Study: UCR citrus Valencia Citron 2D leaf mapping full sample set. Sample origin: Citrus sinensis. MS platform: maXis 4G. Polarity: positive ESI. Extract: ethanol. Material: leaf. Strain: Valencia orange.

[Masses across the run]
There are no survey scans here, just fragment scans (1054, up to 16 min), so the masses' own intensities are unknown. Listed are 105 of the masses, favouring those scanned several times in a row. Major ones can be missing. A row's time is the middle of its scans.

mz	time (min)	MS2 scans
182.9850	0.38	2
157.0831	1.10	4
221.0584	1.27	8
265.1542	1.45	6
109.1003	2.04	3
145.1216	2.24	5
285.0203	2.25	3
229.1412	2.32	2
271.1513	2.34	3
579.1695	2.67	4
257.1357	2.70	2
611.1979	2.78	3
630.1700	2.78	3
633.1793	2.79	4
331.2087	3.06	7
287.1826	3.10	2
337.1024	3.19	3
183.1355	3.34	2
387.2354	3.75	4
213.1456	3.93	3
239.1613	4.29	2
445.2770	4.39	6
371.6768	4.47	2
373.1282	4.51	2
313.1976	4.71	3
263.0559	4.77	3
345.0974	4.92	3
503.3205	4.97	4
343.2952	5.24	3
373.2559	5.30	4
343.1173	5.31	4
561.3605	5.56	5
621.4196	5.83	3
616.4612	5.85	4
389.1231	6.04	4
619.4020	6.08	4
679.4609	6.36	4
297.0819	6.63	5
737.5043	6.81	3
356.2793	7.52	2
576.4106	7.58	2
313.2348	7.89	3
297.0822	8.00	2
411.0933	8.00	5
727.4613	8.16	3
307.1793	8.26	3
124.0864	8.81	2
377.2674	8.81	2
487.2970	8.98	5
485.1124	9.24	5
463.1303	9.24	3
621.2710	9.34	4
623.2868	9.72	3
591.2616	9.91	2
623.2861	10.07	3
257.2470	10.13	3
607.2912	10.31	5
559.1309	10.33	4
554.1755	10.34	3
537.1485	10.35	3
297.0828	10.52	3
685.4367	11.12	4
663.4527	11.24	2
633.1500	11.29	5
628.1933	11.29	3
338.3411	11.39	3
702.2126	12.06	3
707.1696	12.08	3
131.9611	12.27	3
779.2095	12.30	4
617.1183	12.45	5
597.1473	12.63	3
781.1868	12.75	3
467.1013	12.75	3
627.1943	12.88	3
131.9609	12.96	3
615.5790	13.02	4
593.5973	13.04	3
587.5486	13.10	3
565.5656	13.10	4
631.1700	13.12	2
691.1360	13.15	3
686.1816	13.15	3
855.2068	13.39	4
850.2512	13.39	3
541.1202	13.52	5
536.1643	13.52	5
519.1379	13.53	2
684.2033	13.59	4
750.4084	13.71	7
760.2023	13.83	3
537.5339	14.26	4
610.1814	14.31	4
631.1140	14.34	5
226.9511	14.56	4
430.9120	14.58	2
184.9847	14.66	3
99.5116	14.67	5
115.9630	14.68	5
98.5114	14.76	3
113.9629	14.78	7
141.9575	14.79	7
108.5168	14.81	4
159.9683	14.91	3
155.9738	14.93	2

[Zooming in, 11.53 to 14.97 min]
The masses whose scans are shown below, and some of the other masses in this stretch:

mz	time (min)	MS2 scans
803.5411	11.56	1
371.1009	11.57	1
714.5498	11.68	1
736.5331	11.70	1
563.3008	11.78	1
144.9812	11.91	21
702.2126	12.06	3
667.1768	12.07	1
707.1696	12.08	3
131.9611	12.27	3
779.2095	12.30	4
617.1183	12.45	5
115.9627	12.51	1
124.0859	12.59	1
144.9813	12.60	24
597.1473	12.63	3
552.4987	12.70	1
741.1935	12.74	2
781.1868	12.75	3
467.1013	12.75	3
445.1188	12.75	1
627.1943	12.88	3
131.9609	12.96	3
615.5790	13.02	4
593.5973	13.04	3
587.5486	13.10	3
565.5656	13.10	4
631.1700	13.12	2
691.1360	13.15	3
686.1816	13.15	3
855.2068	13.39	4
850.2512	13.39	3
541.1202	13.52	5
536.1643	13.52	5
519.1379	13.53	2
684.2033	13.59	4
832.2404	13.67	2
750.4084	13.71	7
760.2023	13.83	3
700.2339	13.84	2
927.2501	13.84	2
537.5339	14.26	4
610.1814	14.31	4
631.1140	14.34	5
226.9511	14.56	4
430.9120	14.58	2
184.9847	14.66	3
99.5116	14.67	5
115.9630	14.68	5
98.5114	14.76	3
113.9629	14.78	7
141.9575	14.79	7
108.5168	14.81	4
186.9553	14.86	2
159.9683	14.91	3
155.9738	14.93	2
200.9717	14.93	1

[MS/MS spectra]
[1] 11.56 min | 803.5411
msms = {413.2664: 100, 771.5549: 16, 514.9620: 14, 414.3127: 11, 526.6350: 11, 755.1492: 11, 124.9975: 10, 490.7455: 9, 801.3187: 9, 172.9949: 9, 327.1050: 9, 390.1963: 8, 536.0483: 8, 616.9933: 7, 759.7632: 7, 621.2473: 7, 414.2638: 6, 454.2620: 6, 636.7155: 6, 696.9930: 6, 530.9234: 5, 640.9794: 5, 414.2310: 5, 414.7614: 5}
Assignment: Ion formula probably C48H76NaO8+.

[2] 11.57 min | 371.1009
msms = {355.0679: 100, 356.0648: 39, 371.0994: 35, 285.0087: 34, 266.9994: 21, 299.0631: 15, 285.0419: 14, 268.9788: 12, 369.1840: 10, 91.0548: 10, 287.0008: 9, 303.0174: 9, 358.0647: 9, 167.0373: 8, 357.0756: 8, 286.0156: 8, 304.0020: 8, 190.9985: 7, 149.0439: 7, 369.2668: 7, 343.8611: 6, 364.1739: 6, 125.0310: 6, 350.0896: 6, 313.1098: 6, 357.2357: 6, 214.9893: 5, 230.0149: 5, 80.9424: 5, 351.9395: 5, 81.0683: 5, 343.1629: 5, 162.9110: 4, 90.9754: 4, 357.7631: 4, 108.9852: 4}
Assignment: Reads as siloxane background ion.

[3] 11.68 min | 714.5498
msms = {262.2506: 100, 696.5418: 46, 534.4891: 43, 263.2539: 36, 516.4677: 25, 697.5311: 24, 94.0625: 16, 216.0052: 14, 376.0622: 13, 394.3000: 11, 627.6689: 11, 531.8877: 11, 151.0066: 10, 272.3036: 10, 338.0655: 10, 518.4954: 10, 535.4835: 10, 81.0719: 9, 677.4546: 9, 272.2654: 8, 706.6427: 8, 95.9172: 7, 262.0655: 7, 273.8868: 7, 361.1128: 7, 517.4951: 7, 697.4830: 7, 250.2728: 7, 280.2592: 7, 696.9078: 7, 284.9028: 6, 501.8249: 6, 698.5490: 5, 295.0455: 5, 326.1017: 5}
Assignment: Probably HexCer 34:2;O3, C40H75NO9, as [M+H]+.
Fragment ions:
  262.2506 C18H32N+
  517.4951 C35H65O2+ (loss of C5H11NO7)
  518.4954 C34H64NO2+ (loss of C6H12O7)
  534.4891 C34H64NO3+ (loss of C6H12O6)
  535.4835 C38H63O+
  696.5418 C40H74NO8+ (loss of H2O)

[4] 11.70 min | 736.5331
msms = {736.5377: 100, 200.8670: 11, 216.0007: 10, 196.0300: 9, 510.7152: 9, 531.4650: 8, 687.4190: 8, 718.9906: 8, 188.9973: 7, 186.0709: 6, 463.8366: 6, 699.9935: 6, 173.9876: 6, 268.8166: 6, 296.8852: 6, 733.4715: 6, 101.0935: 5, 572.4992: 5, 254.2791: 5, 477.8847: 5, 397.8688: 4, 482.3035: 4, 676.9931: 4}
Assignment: Appears at about the same time as scan 3, and the two masses fit one molecule, C40H75NO9, as [M+H]+ there and [M+Na]+ here. That would make the ion C40H75NNaO9+.

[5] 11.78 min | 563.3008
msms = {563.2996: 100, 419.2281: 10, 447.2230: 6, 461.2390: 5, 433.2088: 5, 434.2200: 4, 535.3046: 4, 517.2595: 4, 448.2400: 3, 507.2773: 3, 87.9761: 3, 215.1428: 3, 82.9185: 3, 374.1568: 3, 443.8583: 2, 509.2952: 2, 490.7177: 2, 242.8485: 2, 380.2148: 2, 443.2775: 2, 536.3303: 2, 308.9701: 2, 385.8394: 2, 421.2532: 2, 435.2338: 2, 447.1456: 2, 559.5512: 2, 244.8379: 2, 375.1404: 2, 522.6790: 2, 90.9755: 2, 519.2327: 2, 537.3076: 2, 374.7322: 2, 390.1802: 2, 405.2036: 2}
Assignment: Precursor loses CO to 535.3046, C2H6O to 517.2595. Formula: undetermined. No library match.

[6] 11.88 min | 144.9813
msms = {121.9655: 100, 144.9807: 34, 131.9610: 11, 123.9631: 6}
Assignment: Reads as inorganic or metal-containing ion.

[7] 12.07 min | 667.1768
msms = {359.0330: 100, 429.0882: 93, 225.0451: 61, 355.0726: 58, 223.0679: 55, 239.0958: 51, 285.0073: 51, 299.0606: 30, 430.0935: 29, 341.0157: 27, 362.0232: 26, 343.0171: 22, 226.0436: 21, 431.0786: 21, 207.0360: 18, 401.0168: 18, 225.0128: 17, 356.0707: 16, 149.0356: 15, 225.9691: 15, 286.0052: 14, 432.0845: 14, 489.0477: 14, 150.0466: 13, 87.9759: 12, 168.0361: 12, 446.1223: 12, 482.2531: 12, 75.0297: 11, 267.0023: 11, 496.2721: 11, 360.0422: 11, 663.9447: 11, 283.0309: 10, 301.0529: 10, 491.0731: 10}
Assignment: Reads as siloxane background ion. This scan alone may not settle the call.

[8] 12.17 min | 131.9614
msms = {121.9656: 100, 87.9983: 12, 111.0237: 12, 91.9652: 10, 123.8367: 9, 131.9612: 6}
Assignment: Reads as inorganic or metal-containing ion. This scan alone may not settle the call.

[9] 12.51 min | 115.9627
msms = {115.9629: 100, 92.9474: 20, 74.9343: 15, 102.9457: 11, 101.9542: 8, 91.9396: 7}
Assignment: Reads as inorganic or metal-containing ion. This scan alone may not settle the call.

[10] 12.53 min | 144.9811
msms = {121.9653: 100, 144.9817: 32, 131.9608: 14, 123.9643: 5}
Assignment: Reads as inorganic or metal-containing ion.

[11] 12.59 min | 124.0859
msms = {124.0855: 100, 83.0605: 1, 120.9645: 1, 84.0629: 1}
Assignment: Ion formula C6H10N3+; adduct and structure open. This scan alone may not settle the call.

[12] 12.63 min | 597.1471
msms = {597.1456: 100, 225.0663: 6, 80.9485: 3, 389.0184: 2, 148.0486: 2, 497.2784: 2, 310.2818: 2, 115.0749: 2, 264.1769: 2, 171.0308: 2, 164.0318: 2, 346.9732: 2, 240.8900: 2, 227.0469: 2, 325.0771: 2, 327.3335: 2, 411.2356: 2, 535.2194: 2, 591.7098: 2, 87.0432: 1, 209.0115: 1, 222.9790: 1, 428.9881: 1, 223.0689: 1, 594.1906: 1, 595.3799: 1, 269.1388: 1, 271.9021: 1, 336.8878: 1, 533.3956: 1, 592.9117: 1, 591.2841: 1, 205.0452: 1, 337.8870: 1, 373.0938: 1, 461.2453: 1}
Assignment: Reads as siloxane background ion. This scan alone may not settle the call.

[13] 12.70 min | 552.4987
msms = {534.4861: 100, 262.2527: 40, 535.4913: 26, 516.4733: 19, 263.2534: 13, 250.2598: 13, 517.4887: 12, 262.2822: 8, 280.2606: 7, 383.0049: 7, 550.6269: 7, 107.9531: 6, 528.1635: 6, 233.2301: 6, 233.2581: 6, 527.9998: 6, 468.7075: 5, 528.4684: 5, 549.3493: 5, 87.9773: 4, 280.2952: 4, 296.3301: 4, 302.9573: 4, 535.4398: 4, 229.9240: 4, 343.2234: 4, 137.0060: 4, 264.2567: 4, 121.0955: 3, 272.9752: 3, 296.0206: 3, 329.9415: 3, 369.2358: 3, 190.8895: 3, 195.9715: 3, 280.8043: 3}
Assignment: C34H66NO4+; most likely C34H65NO4 as [M+H]+. No structure assigned.
Fragment ions:
  262.2527 C18H32N+
  280.2606 C18H34NO+
  296.3301 C20H42N+
  516.4733 C34H62NO2+ (loss of 2 H2O)
  534.4861 C34H64NO3+ (loss of H2O)

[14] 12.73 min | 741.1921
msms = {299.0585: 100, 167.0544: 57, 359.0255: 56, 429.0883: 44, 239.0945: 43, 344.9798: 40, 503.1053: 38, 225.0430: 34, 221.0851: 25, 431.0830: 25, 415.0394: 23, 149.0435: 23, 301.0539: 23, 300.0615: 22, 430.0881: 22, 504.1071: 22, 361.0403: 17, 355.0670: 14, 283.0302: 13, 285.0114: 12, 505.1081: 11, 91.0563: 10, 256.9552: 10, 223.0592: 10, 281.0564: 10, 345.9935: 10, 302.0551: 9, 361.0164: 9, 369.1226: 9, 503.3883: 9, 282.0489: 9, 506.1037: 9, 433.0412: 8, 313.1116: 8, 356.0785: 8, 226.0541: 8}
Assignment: Reads as siloxane background ion.

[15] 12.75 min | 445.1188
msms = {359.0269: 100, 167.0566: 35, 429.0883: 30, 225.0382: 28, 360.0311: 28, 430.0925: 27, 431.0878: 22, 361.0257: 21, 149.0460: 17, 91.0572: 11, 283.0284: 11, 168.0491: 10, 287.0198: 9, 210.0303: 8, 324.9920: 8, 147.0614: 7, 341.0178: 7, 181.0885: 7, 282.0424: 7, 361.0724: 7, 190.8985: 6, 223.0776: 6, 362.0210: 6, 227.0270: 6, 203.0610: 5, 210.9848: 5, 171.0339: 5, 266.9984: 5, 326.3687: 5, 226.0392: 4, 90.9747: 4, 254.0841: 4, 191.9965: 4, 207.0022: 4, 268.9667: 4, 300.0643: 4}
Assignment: Reads as siloxane background ion.

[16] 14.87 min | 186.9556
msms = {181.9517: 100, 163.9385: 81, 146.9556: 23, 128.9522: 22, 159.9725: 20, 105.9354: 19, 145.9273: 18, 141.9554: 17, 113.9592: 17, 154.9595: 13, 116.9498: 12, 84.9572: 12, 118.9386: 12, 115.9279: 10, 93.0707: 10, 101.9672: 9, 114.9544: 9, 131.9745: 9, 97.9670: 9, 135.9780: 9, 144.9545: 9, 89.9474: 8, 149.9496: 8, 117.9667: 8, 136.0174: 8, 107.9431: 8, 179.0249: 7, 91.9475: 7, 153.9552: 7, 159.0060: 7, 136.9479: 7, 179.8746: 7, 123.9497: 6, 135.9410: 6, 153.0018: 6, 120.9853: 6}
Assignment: Reads as inorganic or metal-containing ion.

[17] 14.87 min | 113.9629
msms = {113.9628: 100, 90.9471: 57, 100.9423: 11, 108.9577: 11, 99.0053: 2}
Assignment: Reads as inorganic or metal-containing ion.

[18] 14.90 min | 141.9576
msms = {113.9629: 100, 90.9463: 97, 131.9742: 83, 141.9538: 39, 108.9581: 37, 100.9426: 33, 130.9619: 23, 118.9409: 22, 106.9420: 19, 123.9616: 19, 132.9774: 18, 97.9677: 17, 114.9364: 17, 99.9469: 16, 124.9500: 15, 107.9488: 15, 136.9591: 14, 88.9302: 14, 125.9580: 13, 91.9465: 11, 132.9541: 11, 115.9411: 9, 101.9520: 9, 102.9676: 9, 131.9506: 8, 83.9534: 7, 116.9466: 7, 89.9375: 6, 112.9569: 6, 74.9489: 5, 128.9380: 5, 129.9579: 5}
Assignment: Reads as inorganic or metal-containing ion.

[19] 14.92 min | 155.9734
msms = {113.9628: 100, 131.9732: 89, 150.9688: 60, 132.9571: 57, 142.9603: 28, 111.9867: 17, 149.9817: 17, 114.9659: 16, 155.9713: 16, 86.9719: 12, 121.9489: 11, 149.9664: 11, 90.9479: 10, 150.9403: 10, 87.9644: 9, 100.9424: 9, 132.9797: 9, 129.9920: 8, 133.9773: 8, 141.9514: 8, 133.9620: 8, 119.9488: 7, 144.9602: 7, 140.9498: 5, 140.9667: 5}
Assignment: Reads as inorganic or metal-containing ion.

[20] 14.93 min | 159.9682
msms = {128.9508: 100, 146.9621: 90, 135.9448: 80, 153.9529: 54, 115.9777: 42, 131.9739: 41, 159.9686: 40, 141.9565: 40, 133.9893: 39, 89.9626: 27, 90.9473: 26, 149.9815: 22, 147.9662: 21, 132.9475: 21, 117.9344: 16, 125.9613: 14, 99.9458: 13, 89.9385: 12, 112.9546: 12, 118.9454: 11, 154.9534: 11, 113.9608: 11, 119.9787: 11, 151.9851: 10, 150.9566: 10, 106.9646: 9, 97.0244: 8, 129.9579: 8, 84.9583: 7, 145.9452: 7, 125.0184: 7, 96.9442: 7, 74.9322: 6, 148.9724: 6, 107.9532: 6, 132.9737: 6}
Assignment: Reads as inorganic or metal-containing ion.

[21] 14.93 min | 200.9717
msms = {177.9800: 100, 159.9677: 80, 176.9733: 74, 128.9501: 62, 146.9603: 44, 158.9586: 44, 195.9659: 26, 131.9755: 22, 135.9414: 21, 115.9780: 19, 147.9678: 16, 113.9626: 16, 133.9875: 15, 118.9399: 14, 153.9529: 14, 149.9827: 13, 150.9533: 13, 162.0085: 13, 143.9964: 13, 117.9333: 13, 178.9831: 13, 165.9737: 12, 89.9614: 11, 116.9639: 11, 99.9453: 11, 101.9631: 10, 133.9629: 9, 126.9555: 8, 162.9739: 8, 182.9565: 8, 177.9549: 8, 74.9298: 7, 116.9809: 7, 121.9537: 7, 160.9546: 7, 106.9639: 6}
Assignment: Ion formula probably C9H3ClNaO2+. This scan alone may not settle the call. Some main peaks are unassigned, so the spectrum may be mixed.

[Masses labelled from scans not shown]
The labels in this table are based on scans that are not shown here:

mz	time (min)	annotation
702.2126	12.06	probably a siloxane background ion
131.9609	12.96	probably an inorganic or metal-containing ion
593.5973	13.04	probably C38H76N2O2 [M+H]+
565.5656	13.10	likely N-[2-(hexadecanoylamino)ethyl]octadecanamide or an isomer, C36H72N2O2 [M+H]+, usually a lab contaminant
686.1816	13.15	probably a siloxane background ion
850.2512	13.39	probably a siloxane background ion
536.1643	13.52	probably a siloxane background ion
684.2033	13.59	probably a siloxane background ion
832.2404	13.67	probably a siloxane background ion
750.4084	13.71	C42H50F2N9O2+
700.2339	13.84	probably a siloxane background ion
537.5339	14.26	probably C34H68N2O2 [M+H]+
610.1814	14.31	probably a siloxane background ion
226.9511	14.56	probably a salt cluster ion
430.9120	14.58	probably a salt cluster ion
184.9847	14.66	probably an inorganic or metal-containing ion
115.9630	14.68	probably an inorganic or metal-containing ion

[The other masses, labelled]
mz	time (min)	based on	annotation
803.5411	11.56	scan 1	tentatively C48H76NaO8+
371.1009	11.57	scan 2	probably a siloxane background ion
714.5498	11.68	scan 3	likely HexCer 34:2;O3, C40H75NO9 [M+H]+
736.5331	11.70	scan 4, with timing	probably [M+Na]+ of the molecule that gives 714.5498 (likely HexCer 34:2;O3)
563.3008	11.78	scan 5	unassigned
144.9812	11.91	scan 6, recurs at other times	probably an inorganic or metal-containing ion (perhaps background, or a peak's tail)
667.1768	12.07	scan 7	probably a siloxane background ion
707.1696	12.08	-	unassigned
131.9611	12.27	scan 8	probably an inorganic or metal-containing ion
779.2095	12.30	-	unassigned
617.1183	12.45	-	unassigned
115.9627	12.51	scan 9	probably an inorganic or metal-containing ion
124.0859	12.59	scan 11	probably C6H10N3+
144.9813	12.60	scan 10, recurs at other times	probably an inorganic or metal-containing ion (perhaps background, or a peak's tail)
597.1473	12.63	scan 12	probably a siloxane background ion
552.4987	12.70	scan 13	probably C34H65NO4 [M+H]+
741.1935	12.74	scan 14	probably a siloxane background ion
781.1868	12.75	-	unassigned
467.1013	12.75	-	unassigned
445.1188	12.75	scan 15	probably a siloxane background ion
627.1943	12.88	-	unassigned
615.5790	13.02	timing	probably [M+Na]+ of the molecule that gives 593.5973 (C38H76N2O2)
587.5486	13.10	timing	probably [M+Na]+ of the molecule that gives 565.5656 (likely N-[2-(hexadecanoylamino)ethyl]octadecanamide or an isomer), usually a lab contaminant
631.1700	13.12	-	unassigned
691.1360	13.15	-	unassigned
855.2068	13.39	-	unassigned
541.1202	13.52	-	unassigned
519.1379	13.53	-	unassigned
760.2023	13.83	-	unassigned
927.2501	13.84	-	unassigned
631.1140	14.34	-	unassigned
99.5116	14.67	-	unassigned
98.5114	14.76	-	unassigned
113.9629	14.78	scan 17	probably an inorganic or metal-containing ion
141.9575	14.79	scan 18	probably an inorganic or metal-containing ion
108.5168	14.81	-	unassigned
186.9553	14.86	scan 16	probably an inorganic or metal-containing ion
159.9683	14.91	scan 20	probably an inorganic or metal-containing ion
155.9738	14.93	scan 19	probably an inorganic or metal-containing ion
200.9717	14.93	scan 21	tentatively C9H3ClNaO2+ (the spectrum may be mixed)

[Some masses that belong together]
- At 11.68 min, 2 masses probably come from one molecule, likely HexCer 34:2;O3 (C40H75NO9): 714.5498 [M+H]+ and 736.5331 [M+Na]+.
- At 13.04 min, 2 masses probably come from one molecule, C38H76N2O2: 593.5973 [M+H]+ and 615.5790 [M+Na]+.
- At 13.10 min, 2 masses probably come from one molecule, likely N-[2-(hexadecanoylamino)ethyl]octadecanamide or an isomer (C36H72N2O2), usually a lab contaminant: 565.5656 [M+H]+ and 587.5486 [M+Na]+.